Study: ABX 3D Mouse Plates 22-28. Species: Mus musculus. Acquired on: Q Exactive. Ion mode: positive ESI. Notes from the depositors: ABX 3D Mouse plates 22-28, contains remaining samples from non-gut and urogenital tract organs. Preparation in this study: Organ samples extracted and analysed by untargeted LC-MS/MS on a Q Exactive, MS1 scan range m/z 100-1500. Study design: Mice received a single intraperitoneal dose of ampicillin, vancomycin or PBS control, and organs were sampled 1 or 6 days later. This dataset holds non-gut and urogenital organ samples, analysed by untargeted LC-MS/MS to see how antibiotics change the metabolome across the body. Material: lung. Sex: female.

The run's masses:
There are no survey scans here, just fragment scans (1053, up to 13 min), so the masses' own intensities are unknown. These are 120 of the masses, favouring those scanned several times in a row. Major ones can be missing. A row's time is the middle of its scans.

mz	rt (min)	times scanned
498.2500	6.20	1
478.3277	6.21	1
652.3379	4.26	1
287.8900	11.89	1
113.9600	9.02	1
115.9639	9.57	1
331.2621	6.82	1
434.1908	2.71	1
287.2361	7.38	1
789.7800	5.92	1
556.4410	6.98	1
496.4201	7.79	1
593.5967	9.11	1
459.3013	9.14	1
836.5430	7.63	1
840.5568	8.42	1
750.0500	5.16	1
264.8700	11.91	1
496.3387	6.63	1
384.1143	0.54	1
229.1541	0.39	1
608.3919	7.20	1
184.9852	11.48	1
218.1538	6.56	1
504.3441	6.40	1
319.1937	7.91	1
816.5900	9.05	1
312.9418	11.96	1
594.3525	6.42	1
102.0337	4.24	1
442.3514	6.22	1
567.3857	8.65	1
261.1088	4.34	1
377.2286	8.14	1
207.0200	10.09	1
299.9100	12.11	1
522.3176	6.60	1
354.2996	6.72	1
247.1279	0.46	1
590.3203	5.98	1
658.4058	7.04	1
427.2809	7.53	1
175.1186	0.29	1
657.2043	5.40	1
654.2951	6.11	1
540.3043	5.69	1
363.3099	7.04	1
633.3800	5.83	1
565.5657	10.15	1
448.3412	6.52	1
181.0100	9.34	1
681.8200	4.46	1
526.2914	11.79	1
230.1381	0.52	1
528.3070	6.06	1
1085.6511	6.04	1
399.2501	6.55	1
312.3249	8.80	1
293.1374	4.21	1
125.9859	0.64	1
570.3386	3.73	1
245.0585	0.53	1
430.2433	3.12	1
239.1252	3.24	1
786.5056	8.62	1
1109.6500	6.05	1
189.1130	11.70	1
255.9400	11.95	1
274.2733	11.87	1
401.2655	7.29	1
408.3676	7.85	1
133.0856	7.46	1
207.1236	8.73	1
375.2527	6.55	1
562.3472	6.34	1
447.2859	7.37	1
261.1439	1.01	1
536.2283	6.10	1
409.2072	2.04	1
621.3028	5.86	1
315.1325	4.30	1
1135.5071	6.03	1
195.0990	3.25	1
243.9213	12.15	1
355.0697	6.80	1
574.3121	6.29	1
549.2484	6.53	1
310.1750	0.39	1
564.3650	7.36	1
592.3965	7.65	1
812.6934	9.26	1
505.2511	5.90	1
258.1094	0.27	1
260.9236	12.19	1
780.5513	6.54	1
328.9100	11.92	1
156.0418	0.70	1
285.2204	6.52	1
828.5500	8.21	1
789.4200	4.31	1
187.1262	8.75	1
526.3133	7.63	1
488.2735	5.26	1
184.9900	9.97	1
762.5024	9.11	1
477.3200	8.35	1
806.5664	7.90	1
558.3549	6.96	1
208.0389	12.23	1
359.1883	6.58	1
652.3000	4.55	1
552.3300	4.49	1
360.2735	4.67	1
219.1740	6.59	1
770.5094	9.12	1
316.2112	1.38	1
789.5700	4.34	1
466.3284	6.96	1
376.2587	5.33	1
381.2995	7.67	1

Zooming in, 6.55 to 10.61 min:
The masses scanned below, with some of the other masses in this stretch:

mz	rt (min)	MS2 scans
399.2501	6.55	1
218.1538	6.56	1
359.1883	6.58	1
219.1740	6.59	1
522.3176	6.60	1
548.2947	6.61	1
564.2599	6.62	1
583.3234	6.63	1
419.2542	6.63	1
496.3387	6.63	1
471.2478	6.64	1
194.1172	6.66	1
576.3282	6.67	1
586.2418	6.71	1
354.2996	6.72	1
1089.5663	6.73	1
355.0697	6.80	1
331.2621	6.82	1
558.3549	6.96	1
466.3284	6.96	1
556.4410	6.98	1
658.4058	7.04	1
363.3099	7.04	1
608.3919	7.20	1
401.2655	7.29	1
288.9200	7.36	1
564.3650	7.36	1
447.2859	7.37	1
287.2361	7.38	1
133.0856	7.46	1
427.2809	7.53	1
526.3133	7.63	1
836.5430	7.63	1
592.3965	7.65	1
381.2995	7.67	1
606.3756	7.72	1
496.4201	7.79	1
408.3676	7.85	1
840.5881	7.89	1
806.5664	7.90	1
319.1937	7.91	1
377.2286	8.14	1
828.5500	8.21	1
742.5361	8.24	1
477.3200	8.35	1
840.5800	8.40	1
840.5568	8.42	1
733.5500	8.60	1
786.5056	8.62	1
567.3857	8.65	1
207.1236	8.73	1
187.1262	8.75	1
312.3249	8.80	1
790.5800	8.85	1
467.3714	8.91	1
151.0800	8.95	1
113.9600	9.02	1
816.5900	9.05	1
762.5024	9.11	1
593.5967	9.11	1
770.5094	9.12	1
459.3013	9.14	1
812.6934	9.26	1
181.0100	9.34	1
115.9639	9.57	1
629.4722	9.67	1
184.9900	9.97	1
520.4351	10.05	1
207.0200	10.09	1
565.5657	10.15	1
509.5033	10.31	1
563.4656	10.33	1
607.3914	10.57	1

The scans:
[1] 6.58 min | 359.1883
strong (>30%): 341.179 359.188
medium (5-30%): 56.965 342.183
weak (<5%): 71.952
Neutral losses: H2O to 341.179. Ranked ion formulas (unconfirmed): C18H31O5S+, score 0.13. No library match.

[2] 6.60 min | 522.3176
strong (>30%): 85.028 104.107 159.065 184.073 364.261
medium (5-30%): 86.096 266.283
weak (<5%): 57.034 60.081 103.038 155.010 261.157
A weak lead: PE O-20:2;O, C25H48NO8P, [M+H]+.
Fragment ions: 85.028 = C4H5O2+; 86.096 = C5H12N+; 104.107 = C5H14NO+; 159.065 = C7H11O4+; 184.073 = C5H15NO4P+; 266.283 = C18H36N+; 364.261 = C18H39NO4P+

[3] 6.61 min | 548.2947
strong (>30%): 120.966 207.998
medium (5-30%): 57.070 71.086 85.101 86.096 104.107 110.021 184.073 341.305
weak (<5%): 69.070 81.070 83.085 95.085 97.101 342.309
Probably LPS 18:0, C24H48NO9P, as [M+Na]+.
Fragment ions: 57.070 = C4H9+; 71.086 = C5H11+; 85.101 = C6H13+; 86.096 = C5H12N+; 95.085 = C7H11+; 104.107 = C5H14NO+; 110.021 = C3H5NNaO2+; 207.998 = C3H8NNaO6P+; 341.305 = C21H41O3+

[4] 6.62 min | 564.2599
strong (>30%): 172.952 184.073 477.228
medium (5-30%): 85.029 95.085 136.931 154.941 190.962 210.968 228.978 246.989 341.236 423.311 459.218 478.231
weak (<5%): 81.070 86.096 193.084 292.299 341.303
By mass alone: 95.085 C7H11+, 85.029 C4H5O2+. No formula scored well. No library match.

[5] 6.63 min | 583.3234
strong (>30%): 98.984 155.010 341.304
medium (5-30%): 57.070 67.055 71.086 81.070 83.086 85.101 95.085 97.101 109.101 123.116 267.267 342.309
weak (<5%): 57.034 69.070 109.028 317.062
Probably LPI 18:0, C27H53O12P, as [M+H-H2O]+.
Fragment ions: 57.070 = C4H9+; 67.055 = C5H7+; 69.070 = C5H9+; 71.086 = C5H11+; 81.070 = C6H9+; 83.086 = C6H11+; 85.101 = C6H13+; 95.085 = C7H11+; 97.101 = C7H13+; 98.984 = H4O4P+; 109.101 = C8H13+; 123.116 = C9H15+; 155.010 = C3H8O5P+; 267.267 = C18H35O+; 317.062 = C9H18O10P+; 341.304 = C21H41O3+

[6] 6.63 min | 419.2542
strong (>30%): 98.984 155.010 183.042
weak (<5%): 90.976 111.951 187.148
Ranked ion formulas (unconfirmed): C21H40O6P+, score 0.40. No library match.

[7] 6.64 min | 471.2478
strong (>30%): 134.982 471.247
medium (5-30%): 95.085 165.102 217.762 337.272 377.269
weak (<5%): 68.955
[M+Na]+ of C22H41O7P; a weak lead is CCCCCC=CCC=CCCCCCCCC(=O)OCC(O)COP(=O)(O)OC or something close to it.
Fragment ions: 95.085 = C7H11+; 134.982 = CH5NaO4P+; 471.247 = C22H41NaO7P+ (precursor)

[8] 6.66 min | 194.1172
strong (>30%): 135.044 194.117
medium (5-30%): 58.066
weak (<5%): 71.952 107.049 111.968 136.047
Tentatively (4-carboxyphenyl)methyl-trimethylazanium, C[N+](C)(C)Cc1ccc(C(=O)O)cc1 (C11H16NO2, [M]+).
Fragment ions: 58.066 = C3H8N+; 107.049 = C7H7O+ (loss of C4H9NO); 135.044 = C8H7O2+ (loss of C3H9N); 194.117 = C11H16NO2+ (precursor)
Structure candidates for C11H16NO2 [M]+, most likely first: (4-carboxyphenyl)methyl-trimethylazanium, C[N+](C)(C)Cc1ccc(C(=O)O)cc1: 0.58; (3-carboxyphenyl)methyl-trimethylazanium, C[N+](C)(C)Cc1cccc(C(=O)O)c1: 0.06; none of these: 0.36

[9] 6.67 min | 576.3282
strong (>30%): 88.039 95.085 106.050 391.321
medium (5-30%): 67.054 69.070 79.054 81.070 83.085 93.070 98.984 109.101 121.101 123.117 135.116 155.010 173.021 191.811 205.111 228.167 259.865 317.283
A weak lead: LPS 22:3, C28H50NO9P, [M+H]+.
Fragment ions: 67.054 = C5H7+; 69.070 = C5H9+; 79.054 = C6H7+; 81.070 = C6H9+; 83.085 = C6H11+; 88.039 = C3H6NO2+; 93.070 = C7H9+; 95.085 = C7H11+; 98.984 = H4O4P+; 106.050 = C3H8NO3+; 109.101 = C8H13+; 121.101 = C9H13+; 123.117 = C9H15+; 135.116 = C10H15+; 155.010 = C3H8O5P+; 173.021 = C3H10O6P+; 317.283 = C22H37O+; 391.321 = C25H43O3+

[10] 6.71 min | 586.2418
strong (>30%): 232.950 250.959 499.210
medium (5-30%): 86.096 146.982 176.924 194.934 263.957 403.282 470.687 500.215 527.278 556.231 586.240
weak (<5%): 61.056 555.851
Neutral losses: CH2O to 556.231. By mass alone: 86.096 C5H12N+. No formula scored well. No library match.

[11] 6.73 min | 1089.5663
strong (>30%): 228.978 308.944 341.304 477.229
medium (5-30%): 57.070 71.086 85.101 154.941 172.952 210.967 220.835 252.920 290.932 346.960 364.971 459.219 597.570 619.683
By mass alone: 85.101 C6H13+, 71.086 C5H11+, 57.070 C4H9+. No formula scored well. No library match.

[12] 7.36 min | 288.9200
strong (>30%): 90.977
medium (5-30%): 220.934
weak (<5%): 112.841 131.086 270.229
Likely inorganic or metal-containing ion.

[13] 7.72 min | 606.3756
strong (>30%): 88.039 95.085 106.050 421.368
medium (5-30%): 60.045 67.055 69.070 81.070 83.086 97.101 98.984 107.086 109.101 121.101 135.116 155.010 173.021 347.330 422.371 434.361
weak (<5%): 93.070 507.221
Probably LPS 24:2, C30H56NO9P, as [M+H]+.
Fragment ions: 60.045 = C2H6NO+; 67.055 = C5H7+; 69.070 = C5H9+; 81.070 = C6H9+; 83.086 = C6H11+; 88.039 = C3H6NO2+; 93.070 = C7H9+; 95.085 = C7H11+; 97.101 = C7H13+; 98.984 = H4O4P+; 106.050 = C3H8NO3+; 107.086 = C8H11+; 109.101 = C8H13+; 121.101 = C9H13+; 135.116 = C10H15+; 155.010 = C3H8O5P+; 173.021 = C3H10O6P+; 347.330 = C24H43O+; 421.368 = C27H49O3+; 434.361 = C27H48NO3+

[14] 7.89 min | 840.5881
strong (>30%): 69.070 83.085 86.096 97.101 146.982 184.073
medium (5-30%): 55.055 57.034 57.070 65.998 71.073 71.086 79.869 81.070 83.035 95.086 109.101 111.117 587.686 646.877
By mass alone: 111.117 C8H15+, 109.101 C8H13+, 97.101 C7H13+, 95.086 C7H11+, 86.096 C5H12N+, 83.085 C6H11+, 81.070 C6H9+, 71.086 C5H11+, 69.070 C5H9+, 57.070 C4H9+, 55.055 C4H7+. No formula scored well. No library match.

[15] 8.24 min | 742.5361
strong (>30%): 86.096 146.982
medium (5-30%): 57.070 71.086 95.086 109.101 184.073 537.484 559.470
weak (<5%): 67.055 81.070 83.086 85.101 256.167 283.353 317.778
Likely formula C39H78NO8P ([M+Na]+, ion C39H78NNaO8P+).
Fragment ions: 57.070 = C4H9+; 71.086 = C5H11+; 81.070 = C6H9+; 85.101 = C6H13+; 86.096 = C5H12N+; 95.086 = C7H11+; 109.101 = C8H13+; 146.982 = C2H5NaO4P+; 537.484 = C32H66NaO4+

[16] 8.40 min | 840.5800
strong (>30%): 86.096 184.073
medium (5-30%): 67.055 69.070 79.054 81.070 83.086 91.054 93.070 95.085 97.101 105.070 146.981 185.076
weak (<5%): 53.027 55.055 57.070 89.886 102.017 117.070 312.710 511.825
By mass alone: 105.070 C8H9+, 97.101 C7H13+, 95.085 C7H11+, 93.070 C7H9+, 91.054 C7H7+, 86.096 C5H12N+, 83.086 C6H11+, 81.070 C6H9+, 79.054 C6H7+, 69.070 C5H9+, 67.055 C5H7+. No formula scored well. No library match.

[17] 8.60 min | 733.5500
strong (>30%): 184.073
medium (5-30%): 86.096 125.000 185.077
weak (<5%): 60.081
By mass alone: 86.096 C5H12N+. Ranked ion formulas (unconfirmed): C39H78N2O8P+, score 0.14. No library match.

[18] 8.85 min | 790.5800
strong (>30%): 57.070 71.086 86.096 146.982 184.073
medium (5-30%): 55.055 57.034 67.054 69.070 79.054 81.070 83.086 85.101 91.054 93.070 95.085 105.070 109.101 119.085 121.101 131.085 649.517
By mass alone: 131.085 C10H11+, 121.101 C9H13+, 119.085 C9H11+, 109.101 C8H13+, 105.070 C8H9+, 95.085 C7H11+, 93.070 C7H9+, 91.054 C7H7+, 86.096 C5H12N+, 85.101 C6H13+, 83.086 C6H11+, 81.070 C6H9+, 79.054 C6H7+, 71.086 C5H11+, 69.070 C5H9+, 67.054 C5H7+, 57.070 C4H9+, 57.034 C3H5O+, 55.055 C4H7+. No formula scored well. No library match.

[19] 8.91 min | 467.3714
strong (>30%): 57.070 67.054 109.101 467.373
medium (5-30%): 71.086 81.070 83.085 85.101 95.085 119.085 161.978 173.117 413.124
Tentative composition C28H51O5+.
Fragment ions: 57.070 = C4H9+; 67.054 = C5H7+; 71.086 = C5H11+; 81.070 = C6H9+; 83.085 = C6H11+; 85.101 = C6H13+; 95.085 = C7H11+; 109.101 = C8H13+; 119.085 = C9H11+; 173.117 = C9H17O3+; 467.373 = C28H51O5+ (precursor)

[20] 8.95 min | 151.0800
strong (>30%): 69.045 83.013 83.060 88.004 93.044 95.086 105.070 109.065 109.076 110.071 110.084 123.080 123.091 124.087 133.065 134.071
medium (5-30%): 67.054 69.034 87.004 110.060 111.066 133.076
No formula scored well. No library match.

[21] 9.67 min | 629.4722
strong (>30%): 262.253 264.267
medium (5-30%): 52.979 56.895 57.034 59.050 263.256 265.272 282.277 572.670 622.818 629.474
By mass alone: 59.050 C3H7O+, 57.034 C3H5O+. No formula scored well. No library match.

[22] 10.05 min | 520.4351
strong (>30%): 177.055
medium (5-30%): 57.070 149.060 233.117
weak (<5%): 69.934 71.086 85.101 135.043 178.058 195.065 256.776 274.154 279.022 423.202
Likely formula C32H54O4 ([M+NH4]+, ion C32H58NO4+).
Fragment ions: 57.070 = C4H9+; 71.086 = C5H11+; 149.060 = C9H9O2+; 177.055 = C10H9O3+; 195.065 = C10H11O4+; 233.117 = C14H17O3+

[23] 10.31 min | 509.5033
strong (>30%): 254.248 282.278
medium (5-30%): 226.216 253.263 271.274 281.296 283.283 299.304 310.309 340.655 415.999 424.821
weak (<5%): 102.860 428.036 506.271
Likely formula C32H64N2O2 ([M+H]+, ion C32H65N2O2+).
Fragment ions: 226.216 = C14H28NO+; 253.263 = C16H33N2+; 254.248 = C16H32NO+; 271.274 = C16H35N2O+; 299.304 = C18H39N2O+
Structure candidates for C32H64N2O2 [M+H]+, most likely first: N-[2-(tetradecanoylamino)ethyl]hexadecanamide, CCCCCCCCCCCCCCCC(=O)NCCNC(=O)CCCCCCCCCCCCC: 0.50; none of these: 0.50

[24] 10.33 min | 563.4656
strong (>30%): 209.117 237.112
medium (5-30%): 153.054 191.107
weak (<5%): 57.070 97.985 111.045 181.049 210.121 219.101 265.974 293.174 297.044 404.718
Composition C35H63O5+; not identified further.
Fragment ions: 153.054 = C8H9O3+; 181.049 = C9H9O4+; 191.107 = C12H15O2+; 209.117 = C12H17O3+; 219.101 = C13H15O3+; 237.112 = C13H17O4+; 293.174 = C17H25O4+

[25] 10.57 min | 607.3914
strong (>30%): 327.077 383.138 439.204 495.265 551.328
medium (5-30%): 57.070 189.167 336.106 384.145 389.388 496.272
Likely formula C38H55O4P ([M+H]+, ion C38H56O4P+).
Fragment ions: 57.070 = C4H9+; 327.077 = C18H16O4P+; 439.204 = C26H32O4P+; 495.265 = C30H40O4P+; 496.272 = C30H41O4P+•; 551.328 = C34H48O4P+ (loss of C4H8)
Structure candidates for C38H55O4P [M+H]+, most likely first: CC(C)(C)c1ccc(OP(=O)(Oc2ccc(C(C)(C)C)cc2C(C)(C)C)Oc2ccc(C(C)(C)C)cc2C(C)(C)C)cc1 (in silico): 0.15; (2-tert-butylphenyl) bis(2,4-ditert-butylphenyl) phosphate, CC(C)(C)c1ccc(OP(=O)(Oc2ccccc2C(C)(C)C)Oc2ccc(C(C)(C)C)cc2C(C)(C)C)c(C(C)(C)C)c1: 0.14; none of these: 0.71

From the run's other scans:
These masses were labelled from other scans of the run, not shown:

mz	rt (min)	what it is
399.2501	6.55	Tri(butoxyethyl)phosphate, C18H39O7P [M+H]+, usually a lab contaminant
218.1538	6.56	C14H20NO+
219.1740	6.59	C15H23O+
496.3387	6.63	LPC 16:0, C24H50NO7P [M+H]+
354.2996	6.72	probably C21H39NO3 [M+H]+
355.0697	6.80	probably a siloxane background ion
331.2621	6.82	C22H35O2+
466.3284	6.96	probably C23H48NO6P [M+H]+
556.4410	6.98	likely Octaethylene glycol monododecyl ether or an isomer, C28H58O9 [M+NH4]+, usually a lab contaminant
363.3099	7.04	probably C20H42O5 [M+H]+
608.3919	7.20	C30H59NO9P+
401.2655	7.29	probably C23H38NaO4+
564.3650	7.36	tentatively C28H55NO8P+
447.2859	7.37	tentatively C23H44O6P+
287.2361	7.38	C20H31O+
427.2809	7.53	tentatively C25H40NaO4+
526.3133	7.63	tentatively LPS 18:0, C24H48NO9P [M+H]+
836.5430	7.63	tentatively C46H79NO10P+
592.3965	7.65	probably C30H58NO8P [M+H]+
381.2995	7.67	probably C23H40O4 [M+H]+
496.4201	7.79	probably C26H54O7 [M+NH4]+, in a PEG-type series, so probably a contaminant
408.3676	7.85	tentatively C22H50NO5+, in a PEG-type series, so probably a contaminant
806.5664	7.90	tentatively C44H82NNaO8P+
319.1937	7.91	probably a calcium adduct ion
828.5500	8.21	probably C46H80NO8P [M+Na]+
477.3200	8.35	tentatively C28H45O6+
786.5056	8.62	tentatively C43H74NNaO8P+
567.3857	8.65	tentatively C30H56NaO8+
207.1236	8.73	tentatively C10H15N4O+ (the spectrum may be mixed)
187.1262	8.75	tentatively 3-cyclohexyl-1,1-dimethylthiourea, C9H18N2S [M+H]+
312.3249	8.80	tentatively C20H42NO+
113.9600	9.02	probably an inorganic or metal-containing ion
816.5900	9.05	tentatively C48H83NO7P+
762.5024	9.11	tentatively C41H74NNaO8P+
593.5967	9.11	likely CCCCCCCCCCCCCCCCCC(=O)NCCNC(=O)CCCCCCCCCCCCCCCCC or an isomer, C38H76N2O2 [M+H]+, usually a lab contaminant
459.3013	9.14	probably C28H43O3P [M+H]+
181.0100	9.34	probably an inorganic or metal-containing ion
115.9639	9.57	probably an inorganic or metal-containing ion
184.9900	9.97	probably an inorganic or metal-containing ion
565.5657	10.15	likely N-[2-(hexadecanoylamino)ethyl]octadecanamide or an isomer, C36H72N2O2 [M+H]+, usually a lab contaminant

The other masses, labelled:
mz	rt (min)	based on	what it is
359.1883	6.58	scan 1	not assigned
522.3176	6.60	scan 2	tentatively PE O-20:2;O, C25H48NO8P [M+H]+
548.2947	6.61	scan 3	likely LPS 18:0, C24H48NO9P [M+Na]+
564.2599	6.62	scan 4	not assigned
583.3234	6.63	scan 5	likely LPI 18:0, C27H53O12P [M+H-H2O]+
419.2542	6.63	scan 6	not assigned
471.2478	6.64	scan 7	tentatively CCCCCC=CCC=CCCCCCCCC(=O)OCC(O)COP(=O)(O)OC or an isomer, C22H41O7P [M+Na]+
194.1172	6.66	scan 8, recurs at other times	tentatively (4-carboxyphenyl)methyl-trimethylazanium, C11H16NO2 [M]+, usually a lab contaminant (perhaps background, or a peak's tail)
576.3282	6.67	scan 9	tentatively LPS 22:3, C28H50NO9P [M+H]+
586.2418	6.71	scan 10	not assigned
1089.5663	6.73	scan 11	not assigned
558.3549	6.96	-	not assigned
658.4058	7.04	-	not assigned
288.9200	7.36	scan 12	probably an inorganic or metal-containing ion
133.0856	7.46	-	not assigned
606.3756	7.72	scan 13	likely LPS 24:2, C30H56NO9P [M+H]+
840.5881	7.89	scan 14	not assigned
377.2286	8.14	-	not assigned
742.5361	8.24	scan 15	probably C39H78NO8P [M+Na]+
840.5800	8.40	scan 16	not assigned
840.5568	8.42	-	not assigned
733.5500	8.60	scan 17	not assigned
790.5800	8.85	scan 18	not assigned
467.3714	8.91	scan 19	tentatively C28H51O5+
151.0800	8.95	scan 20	not assigned
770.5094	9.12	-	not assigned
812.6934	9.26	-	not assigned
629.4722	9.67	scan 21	not assigned
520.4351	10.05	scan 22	probably C32H54O4 [M+NH4]+
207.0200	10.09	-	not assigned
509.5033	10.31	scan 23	probably C32H64N2O2 [M+H]+
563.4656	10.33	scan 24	C35H63O5+
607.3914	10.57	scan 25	probably C38H55O4P [M+H]+